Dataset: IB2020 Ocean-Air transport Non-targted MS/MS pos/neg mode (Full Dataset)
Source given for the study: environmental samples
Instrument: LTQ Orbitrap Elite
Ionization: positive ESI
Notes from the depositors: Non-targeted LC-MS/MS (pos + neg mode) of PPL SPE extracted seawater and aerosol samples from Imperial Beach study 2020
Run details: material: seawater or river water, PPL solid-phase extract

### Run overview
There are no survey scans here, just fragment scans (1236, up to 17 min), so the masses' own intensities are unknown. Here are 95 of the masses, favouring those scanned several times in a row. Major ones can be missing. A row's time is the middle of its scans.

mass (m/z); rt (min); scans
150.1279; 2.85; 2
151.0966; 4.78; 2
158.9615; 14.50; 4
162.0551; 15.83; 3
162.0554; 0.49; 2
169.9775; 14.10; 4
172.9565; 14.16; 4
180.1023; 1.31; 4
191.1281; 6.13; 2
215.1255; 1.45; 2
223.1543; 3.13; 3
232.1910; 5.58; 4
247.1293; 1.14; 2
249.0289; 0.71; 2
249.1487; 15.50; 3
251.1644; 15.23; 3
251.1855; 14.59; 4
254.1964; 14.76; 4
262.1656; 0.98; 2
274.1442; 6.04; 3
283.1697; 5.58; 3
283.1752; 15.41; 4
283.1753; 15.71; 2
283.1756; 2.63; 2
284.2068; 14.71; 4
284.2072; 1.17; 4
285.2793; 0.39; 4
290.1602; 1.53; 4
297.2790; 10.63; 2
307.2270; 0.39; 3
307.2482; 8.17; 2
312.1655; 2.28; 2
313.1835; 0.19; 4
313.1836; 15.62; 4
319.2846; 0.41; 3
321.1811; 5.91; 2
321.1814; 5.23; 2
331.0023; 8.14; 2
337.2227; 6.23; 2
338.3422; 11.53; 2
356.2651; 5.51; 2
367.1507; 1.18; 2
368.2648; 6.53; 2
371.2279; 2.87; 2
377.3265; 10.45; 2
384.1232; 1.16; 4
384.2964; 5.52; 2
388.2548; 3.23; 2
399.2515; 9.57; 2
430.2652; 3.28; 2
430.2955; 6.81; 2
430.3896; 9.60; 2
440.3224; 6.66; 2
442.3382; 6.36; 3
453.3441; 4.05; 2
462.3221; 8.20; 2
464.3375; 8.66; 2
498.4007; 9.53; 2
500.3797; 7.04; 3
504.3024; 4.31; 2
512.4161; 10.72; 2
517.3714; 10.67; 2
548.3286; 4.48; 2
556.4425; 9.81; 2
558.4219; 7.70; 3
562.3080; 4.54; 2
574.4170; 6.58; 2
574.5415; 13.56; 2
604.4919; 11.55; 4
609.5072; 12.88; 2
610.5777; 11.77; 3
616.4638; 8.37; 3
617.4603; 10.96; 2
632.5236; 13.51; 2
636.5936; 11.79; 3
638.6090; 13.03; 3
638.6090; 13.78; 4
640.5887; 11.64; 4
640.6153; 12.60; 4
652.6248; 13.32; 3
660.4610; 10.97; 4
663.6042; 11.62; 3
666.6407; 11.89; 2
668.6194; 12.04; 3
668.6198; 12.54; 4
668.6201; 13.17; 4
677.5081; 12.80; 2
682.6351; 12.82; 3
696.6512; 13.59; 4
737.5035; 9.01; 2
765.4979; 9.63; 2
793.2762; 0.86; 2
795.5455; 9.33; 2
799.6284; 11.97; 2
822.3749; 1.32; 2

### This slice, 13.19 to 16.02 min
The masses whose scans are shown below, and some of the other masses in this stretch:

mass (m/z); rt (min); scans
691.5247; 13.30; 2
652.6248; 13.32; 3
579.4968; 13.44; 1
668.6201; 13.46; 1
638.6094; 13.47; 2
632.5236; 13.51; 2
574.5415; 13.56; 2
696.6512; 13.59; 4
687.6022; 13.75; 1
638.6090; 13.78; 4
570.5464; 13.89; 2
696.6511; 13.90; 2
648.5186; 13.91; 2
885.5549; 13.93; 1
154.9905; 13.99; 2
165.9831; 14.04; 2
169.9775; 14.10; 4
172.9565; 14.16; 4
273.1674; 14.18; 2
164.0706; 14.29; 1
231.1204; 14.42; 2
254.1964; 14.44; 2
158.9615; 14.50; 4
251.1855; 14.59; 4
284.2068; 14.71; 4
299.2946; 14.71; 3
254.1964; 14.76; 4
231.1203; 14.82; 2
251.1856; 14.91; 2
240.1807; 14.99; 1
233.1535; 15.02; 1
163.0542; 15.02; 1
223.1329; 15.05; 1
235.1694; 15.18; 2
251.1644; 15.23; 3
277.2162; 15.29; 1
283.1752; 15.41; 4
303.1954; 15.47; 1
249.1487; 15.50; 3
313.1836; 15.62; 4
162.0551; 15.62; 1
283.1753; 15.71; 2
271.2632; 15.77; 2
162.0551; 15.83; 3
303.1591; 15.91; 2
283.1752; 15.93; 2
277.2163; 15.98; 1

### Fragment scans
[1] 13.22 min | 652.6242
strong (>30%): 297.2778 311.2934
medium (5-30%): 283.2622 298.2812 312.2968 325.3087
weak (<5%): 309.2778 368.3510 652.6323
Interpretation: Tentative composition C41H82NO4+.
Peak assignments:
  283.2622: C18H35O2+
  297.2778: C19H37O2+
  311.2934: C20H39O2+
  325.3087: C21H41O2+

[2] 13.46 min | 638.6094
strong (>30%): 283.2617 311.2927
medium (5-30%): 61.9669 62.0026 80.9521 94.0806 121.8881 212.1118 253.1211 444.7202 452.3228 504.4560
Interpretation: The ion is C40H80NO4+.
Peak assignments:
  283.2617: C18H35O2+
  311.2927: C20H39O2+

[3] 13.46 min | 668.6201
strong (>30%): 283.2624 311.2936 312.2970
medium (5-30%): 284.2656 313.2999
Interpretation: Tentative composition C41H82NO5+.
Peak assignments:
  283.2624: C18H35O2+
  311.2936: C20H39O2+

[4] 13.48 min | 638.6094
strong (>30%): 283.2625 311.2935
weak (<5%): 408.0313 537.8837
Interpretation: The ion is C40H80NO4+.
Peak assignments:
  283.2625: C18H35O2+
  311.2935: C20H39O2+

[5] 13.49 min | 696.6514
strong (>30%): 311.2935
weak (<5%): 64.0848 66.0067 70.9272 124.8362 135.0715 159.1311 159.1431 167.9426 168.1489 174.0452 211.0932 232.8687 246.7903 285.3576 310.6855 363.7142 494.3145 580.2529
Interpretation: Tentative composition C43H86NO5+.
Peak assignments:
  311.2935: C20H39O2+
Possible structures for C43H86NO5 [M]+ (probability):
  2-hydroxyethyl-methyl-bis(2-octadecanoyloxyethyl)azanium, CCCCCCCCCCCCCCCCCC(=O)OCC[N+](C)(CCO)CCOC(=O)CCCCCCCCCCCCCCCCC (0.24)
  something else (0.76)

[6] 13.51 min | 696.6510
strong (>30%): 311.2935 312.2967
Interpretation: The ion is C43H86NO5+.
Peak assignments:
  311.2935: C20H39O2+

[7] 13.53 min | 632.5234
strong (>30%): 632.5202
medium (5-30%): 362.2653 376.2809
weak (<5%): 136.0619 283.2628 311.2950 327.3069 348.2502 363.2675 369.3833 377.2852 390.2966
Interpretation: Ion C37H71NNaO5+, likely [M+Na]+ of C37H71NO5; structure open. Likely class: Carboxylic acids and derivatives.
Peak assignments:
  283.2628: C18H35O2+
  348.2502: C19H35NNaO3+
  362.2653: C20H37NNaO3+
  376.2809: C21H39NNaO3+
  390.2966: C22H41NNaO3+
  632.5202: precursor
Possible structures for C37H71NO5 [M+Na]+ (probability):
  2-(9-heptadecanoyloxyoctadecanoylamino)acetic acid, CCCCCCCCCCCCCCCCC(=O)OC(CCCCCCCCC)CCCCCCCC(=O)NCC(=O)O (0.46)
  CC(C)CCCCCCCCCCCCCC(=O)OC(CCCCCCCCCCCCC(C)C)CC(=O)NCC(=O)O (in silico) (0.04)
  something else (0.50)

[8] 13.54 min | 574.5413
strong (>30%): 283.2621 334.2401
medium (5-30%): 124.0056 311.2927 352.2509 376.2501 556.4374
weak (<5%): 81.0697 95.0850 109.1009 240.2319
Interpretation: Tentative composition C34H72NO5+.
Peak assignments:
  81.0697: C6H9+
  109.1009: C8H13+
  283.2621: C18H35O2+
  311.2927: C20H39O2+

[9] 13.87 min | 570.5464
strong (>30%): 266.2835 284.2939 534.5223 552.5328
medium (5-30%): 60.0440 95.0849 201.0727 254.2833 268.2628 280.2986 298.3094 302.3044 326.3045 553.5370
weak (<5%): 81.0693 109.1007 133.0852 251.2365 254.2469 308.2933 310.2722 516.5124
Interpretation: Ion C35H72NO4+, likely [M+H]+ of C35H71NO4; structure open.
Peak assignments:
  60.0440: C2H6NO+
  81.0693: C6H9+
  95.0849: C7H11+
  109.1007: C8H13+
  251.2365: C17H31O+
  254.2833: C17H36N+
  266.2835: C18H36N+
  268.2628: C17H34NO+
  280.2986: C19H38N+
  284.2939: C18H38NO+
  298.3094: C19H40NO+
  302.3044: C18H40NO2+
  326.3045: C20H40NO2+
  534.5223: C35H68NO2+ loss of 2 H2O
  552.5328: C35H70NO3+ loss of H2O

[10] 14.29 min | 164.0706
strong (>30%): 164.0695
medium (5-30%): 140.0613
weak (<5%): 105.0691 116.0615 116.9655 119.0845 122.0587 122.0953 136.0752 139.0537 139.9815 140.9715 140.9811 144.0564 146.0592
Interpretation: Tentative composition C9H10NO2+.

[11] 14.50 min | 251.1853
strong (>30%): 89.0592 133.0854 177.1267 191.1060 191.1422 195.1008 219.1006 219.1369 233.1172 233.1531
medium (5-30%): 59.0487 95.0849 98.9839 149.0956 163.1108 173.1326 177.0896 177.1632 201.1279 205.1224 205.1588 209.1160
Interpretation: [M+H]+ of C12H26O5; a weak lead is Tetraethyleneglycol monobutyl ether, CCCCOCCOCCOCCOCCO or something close to it.

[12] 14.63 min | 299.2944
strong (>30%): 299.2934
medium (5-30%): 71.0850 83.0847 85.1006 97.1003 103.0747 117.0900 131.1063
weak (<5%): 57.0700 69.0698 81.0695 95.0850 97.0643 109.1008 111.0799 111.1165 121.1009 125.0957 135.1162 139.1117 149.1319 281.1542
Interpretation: [M+H]+ of C19H38O2; a weak lead is Methyl stearate, CCCCCCCCCCCCCCCCCC(=O)OC or something close to it.
Peak assignments:
  57.0700: C4H9+
  69.0698: C5H9+
  71.0850: C5H11+
  81.0695: C6H9+
  83.0847: C6H11+
  85.1006: C6H13+
  95.0850: C7H11+
  97.0643: C6H9O+
  97.1003: C7H13+
  103.0747: C5H11O2+ loss of C14H28
  109.1008: C8H13+
  111.0799: C7H11O+
  111.1165: C8H15+ loss of C11H24O2
  117.0900: C6H13O2+ loss of C13H26
  121.1009: C9H13+
  125.0957: C8H13O+
  131.1063: C7H15O2+ loss of C12H24
  135.1162: C10H15+
  139.1117: C9H15O+
  149.1319: C11H17+
  299.2934: precursor
Possible structures for C19H38O2 [M+H]+ (probability):
  Methyl stearate, CCCCCCCCCCCCCCCCCC(=O)OC (0.38)
  something else (0.62)

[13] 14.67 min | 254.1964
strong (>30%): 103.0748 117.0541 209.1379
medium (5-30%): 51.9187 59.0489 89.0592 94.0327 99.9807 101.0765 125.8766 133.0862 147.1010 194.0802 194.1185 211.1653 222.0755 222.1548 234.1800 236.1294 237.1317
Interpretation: Ion C11H28NO5+, likely [M+NH4]+ of C11H24O5; structure open. Likely class: Organooxygen compounds.
Peak assignments:
  59.0489: C3H7O+
  89.0592: C4H9O2+
  103.0748: C5H11O2+
  117.0541: C5H9O3+
  133.0862: C6H13O3+
  209.1379: C9H21O5+ loss of C2H7N
Possible structures for C11H24O5 [M+NH4]+ (probability):
  1-[2-[2-(2-ethoxyethoxy)ethoxy]ethoxy]-2-methoxyethane, CCOCCOCCOCCOCCOC (0.12)
  something else (0.88)

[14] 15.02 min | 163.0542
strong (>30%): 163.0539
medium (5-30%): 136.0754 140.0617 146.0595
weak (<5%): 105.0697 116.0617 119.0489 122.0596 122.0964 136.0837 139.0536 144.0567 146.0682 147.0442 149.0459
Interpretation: Likely calcium adduct ion: CaC7H11N2+.

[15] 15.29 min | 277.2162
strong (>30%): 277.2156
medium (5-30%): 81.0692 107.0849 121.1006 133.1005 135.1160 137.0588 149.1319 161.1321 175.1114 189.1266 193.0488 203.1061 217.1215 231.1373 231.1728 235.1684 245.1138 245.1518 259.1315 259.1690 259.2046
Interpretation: The ion is C18H29O2+.
Peak assignments:
  81.0692: C6H9+ loss of C12H20O2
  107.0849: C8H11+ loss of C10H18O2
  121.1006: C9H13+ loss of C9H16O2
  133.1005: C10H13+ loss of C8H16O2
  135.1160: C10H15+ loss of C8H14O2
  137.0588: C8H9O2+ loss of C10H20
  149.1319: C11H17+ loss of C7H12O2
  161.1321: C12H17+ loss of C6H12O2
  175.1114: C12H15O+ loss of C6H14O
  189.1266: C13H17O+ loss of C5H12O
  231.1728: C16H23O+ loss of C2H6O
  235.1684: C15H23O2+ loss of C3H6
  259.2046: C18H27O+ loss of H2O
  277.2156: precursor

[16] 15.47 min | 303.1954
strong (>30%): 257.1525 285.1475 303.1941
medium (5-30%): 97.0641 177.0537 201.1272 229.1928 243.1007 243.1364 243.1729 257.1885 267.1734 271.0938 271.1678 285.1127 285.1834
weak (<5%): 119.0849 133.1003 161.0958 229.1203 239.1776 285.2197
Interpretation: The ion is C19H27O3+.
Peak assignments:
  97.0641: C6H9O+
  119.0849: C9H11+ loss of C10H16O3
  133.1003: C10H13+ loss of C9H14O3
  161.0958: C11H13O+ loss of C8H14O2
  177.0537: C10H9O3+ loss of C9H18
  201.1272: C14H17O+ loss of C5H10O2
  239.1776: C18H23+ loss of CH2O2 + H2O
  243.1364: C16H19O2+ loss of C3H8O
  243.1729: C17H23O+ loss of C2H4O2
  257.1525: C17H21O2+ loss of C2H6O
  257.1885: C18H25O+ loss of CH2O2
  267.1734: C19H23O+ loss of 2 H2O
  271.1678: C18H23O2+ loss of CH4O
  285.1834: C19H25O2+ loss of H2O
  303.1941: precursor
Possible structures for C19H26O3 [M+H]+ (probability):
  formestane, CC12CCC3C(CCC4=C(O)C(=O)CCC43C)C1CCC2=O (0.04)
  9alpha-hydroxy-androst-4-ene-3,17-dione, CC12CCC3(O)C(CCC4=CC(=O)CCC43C)C1CCC2=O (0.04)
  CC12CCC3C(CC=C4CC(=O)CCC43C)C1CC(O)C2=O (0.04)
  CC12CCC3C(CCC4=CC(=O)CCC43C)C1CC(=O)OC2 (0.03)
  something else (0.85)

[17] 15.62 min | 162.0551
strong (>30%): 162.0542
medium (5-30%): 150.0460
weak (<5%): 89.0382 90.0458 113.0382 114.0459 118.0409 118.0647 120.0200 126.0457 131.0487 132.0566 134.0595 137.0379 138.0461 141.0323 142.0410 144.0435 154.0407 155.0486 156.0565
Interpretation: The ion is C9H8NO2+.

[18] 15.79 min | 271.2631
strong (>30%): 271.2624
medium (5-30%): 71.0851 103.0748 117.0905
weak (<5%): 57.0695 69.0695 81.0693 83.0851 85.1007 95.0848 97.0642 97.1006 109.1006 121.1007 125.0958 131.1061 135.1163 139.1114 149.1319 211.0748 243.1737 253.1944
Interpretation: Ion C17H35O2+, likely [M+H]+ of C17H34O2; structure open. Likely class: Fatty Acyls.
Peak assignments:
  57.0695: C4H9+
  69.0695: C5H9+
  71.0851: C5H11+
  81.0693: C6H9+
  83.0851: C6H11+ loss of C11H24O2
  85.1007: C6H13+ loss of C11H22O2
  95.0848: C7H11+
  97.0642: C6H9O+
  97.1006: C7H13+ loss of C10H22O2
  103.0748: C5H11O2+ loss of C12H24
  109.1006: C8H13+
  117.0905: C6H13O2+ loss of C11H22
  121.1007: C9H13+
  125.0958: C8H13O+
  131.1061: C7H15O2+ loss of C10H20
  135.1163: C10H15+
  139.1114: C9H15O+
  149.1319: C11H17+
  271.2624: precursor
Possible structures for C17H34O2 [M+H]+ (probability):
  Methyl hexadecanoate, CCCCCCCCCCCCCCCC(=O)OC (0.13)
  something else (0.87)

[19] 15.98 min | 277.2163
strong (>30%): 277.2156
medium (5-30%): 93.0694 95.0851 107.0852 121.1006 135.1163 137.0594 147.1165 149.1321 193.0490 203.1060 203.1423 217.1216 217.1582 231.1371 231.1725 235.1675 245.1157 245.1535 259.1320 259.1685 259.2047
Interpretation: The ion is C18H29O2+.
Peak assignments:
  93.0694: C7H9+ loss of C11H20O2
  95.0851: C7H11+ loss of C11H18O2
  107.0852: C8H11+ loss of C10H18O2
  121.1006: C9H13+ loss of C9H16O2
  135.1163: C10H15+ loss of C8H14O2
  137.0594: C8H9O2+ loss of C10H20
  147.1165: C11H15+ loss of C7H14O2
  149.1321: C11H17+ loss of C7H12O2
  203.1423: C14H19O+ loss of C4H10O
  217.1582: C15H21O+ loss of C3H8O
  231.1725: C16H23O+ loss of C2H6O
  235.1675: C15H23O2+ loss of C3H6
  259.2047: C18H27O+ loss of H2O
  277.2156: precursor

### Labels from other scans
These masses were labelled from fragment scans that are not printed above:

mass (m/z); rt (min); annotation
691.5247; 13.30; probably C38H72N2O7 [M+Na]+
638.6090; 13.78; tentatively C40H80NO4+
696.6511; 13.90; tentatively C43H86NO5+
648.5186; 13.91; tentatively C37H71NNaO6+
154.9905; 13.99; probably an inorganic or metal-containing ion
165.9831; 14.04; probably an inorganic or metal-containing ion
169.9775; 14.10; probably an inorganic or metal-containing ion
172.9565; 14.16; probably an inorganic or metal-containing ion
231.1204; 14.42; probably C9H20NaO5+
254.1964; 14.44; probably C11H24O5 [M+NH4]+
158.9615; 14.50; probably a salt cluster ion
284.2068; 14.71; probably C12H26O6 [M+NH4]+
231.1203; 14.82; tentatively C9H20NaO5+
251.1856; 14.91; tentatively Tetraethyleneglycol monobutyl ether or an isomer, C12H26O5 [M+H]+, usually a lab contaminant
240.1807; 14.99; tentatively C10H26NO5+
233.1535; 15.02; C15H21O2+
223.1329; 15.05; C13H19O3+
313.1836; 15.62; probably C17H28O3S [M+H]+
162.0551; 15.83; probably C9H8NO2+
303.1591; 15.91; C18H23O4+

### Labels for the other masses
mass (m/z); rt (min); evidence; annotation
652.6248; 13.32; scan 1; tentatively C41H82NO4+
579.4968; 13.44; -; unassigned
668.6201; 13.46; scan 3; tentatively C41H82NO5+
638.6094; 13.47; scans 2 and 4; C40H80NO4+
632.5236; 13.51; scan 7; probably C37H71NO5 [M+Na]+
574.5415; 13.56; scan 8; tentatively C34H72NO5+
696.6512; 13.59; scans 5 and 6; tentatively C43H86NO5+
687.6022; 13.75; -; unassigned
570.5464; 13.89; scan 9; probably C35H71NO4 [M+H]+
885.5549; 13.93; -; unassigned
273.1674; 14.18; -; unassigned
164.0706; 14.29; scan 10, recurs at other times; tentatively C9H10NO2+ (perhaps background, or a peak's tail)
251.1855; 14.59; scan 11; tentatively Tetraethyleneglycol monobutyl ether or an isomer, C12H26O5 [M+H]+, usually a lab contaminant
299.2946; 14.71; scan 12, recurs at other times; tentatively Methyl stearate or an isomer, C19H38O2 [M+H]+ (perhaps background, or a peak's tail)
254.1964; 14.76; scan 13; probably C11H24O5 [M+NH4]+
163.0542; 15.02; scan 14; probably a calcium adduct ion
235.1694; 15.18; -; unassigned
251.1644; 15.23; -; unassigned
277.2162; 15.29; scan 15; C18H29O2+
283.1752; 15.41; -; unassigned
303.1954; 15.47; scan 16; C19H27O3+
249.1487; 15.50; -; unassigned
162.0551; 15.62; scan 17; probably C9H8NO2+
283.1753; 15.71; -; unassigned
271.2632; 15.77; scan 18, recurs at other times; probably C17H34O2 [M+H]+ (perhaps background, or a peak's tail)
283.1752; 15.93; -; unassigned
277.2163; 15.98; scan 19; C18H29O2+